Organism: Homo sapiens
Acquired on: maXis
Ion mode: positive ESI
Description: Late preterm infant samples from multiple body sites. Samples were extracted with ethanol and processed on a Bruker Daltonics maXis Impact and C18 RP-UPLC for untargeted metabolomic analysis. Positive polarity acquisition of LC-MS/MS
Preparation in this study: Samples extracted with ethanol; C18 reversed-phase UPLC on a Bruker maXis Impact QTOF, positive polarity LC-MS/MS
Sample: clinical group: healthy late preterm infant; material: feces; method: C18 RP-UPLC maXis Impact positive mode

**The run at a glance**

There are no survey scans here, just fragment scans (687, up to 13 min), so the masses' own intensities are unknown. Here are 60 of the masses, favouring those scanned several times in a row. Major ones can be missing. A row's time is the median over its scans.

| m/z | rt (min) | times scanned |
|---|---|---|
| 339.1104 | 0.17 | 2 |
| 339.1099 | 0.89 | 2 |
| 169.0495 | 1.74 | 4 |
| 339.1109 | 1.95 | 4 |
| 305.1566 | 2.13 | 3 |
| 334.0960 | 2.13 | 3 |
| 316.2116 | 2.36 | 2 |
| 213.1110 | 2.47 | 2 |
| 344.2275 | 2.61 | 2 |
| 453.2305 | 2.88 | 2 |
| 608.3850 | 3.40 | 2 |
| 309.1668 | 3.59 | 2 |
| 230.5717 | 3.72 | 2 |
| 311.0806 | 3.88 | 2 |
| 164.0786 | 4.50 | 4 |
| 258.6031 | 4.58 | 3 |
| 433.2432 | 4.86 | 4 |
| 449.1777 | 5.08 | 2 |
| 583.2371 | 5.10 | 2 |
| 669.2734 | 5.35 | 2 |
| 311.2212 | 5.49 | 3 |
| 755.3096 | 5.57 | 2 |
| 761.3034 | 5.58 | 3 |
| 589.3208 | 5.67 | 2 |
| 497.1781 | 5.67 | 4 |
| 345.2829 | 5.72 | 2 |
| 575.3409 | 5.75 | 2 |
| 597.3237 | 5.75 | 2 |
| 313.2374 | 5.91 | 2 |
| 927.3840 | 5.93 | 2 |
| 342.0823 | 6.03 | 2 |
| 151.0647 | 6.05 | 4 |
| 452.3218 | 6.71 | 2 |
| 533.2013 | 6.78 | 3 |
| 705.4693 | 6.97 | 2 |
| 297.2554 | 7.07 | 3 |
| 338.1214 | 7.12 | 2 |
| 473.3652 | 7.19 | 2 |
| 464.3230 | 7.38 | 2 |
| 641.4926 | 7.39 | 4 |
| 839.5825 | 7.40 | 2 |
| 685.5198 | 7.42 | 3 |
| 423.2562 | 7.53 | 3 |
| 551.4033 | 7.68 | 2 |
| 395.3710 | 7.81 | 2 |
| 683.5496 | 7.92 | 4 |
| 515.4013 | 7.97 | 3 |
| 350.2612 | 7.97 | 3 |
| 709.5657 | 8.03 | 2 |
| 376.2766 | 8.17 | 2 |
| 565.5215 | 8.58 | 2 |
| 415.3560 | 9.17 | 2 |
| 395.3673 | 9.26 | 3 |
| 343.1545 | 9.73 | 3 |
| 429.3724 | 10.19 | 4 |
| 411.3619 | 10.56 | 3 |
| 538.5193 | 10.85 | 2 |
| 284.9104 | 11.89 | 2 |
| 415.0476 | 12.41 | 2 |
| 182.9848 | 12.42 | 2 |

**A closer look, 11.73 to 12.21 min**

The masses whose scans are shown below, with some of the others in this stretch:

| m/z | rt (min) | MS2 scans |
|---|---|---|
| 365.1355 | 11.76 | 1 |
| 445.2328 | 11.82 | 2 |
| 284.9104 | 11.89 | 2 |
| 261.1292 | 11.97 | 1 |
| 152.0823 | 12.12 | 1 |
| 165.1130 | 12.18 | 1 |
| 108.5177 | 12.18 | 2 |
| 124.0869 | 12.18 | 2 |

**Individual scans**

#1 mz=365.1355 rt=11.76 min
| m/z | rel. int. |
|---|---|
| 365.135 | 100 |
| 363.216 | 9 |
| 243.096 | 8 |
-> Ion formula probably C20H22NaO5+. This scan alone may not settle the call.

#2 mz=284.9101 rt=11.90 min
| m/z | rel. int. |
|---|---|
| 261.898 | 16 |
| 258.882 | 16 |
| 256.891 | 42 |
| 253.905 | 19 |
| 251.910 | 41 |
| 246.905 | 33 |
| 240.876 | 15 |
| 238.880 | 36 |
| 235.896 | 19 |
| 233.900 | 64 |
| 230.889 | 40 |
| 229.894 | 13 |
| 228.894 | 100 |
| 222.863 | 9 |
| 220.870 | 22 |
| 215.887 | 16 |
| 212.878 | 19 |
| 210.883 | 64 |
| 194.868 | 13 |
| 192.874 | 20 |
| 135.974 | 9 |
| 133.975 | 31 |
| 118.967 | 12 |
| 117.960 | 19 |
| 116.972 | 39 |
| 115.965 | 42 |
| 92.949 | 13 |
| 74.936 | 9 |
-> Reads as inorganic or metal-containing ion.

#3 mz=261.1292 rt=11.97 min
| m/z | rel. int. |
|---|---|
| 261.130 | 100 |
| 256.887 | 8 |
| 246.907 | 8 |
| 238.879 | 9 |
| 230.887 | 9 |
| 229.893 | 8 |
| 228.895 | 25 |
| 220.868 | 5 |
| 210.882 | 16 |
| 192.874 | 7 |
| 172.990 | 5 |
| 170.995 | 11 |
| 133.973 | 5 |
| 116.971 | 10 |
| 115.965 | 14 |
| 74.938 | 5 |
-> Reads as inorganic or metal-containing ion.

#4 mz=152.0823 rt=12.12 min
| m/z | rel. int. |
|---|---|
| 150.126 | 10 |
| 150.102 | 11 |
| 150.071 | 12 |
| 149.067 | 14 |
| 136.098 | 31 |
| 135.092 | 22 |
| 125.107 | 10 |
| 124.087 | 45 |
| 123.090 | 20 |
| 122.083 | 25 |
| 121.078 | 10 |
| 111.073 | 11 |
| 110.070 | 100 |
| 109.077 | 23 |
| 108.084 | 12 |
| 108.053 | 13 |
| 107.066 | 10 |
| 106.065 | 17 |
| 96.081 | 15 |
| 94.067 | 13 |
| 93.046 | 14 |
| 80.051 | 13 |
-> Composition C7H10N3O+; not identified further. This scan alone may not settle the call.

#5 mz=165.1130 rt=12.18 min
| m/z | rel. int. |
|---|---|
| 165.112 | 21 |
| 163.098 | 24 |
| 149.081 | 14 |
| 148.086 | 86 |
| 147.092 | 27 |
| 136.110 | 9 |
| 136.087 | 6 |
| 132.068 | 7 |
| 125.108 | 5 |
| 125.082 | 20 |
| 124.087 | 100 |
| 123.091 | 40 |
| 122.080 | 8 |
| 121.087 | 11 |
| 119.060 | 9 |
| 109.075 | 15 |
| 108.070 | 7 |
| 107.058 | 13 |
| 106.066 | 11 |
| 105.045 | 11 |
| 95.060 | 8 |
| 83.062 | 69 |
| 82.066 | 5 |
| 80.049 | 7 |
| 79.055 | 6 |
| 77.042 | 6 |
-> Ion formula probably C8H13N4+.
Annotated peaks: 79.055 C6H7+; 80.049 C5H6N+; 95.060 C5H7N2+; 105.045 C6H5N2+; 106.066 C7H8N+; 109.075 C6H9N2+; 119.060 C7H7N2+; 123.091 C7H11N2+; 124.087 C6H10N3+; 125.082 C5H9N4+; 125.108 C7H13N2+; 136.087 C7H10N3+; 148.086 C8H10N3+; 165.112 precursor

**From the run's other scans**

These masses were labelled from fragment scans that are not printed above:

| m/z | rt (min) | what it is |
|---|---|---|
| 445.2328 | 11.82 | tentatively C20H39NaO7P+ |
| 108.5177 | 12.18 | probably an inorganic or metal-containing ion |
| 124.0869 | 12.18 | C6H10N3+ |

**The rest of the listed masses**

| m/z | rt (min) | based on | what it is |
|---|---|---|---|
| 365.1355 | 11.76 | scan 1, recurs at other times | tentatively C20H22NaO5+ (perhaps background, or a peak's tail) |
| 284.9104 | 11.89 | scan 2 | probably an inorganic or metal-containing ion |
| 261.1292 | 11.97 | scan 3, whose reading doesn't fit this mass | unknown |
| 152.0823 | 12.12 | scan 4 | probably C7H10N3O+ |
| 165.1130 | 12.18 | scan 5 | tentatively C8H13N4+ |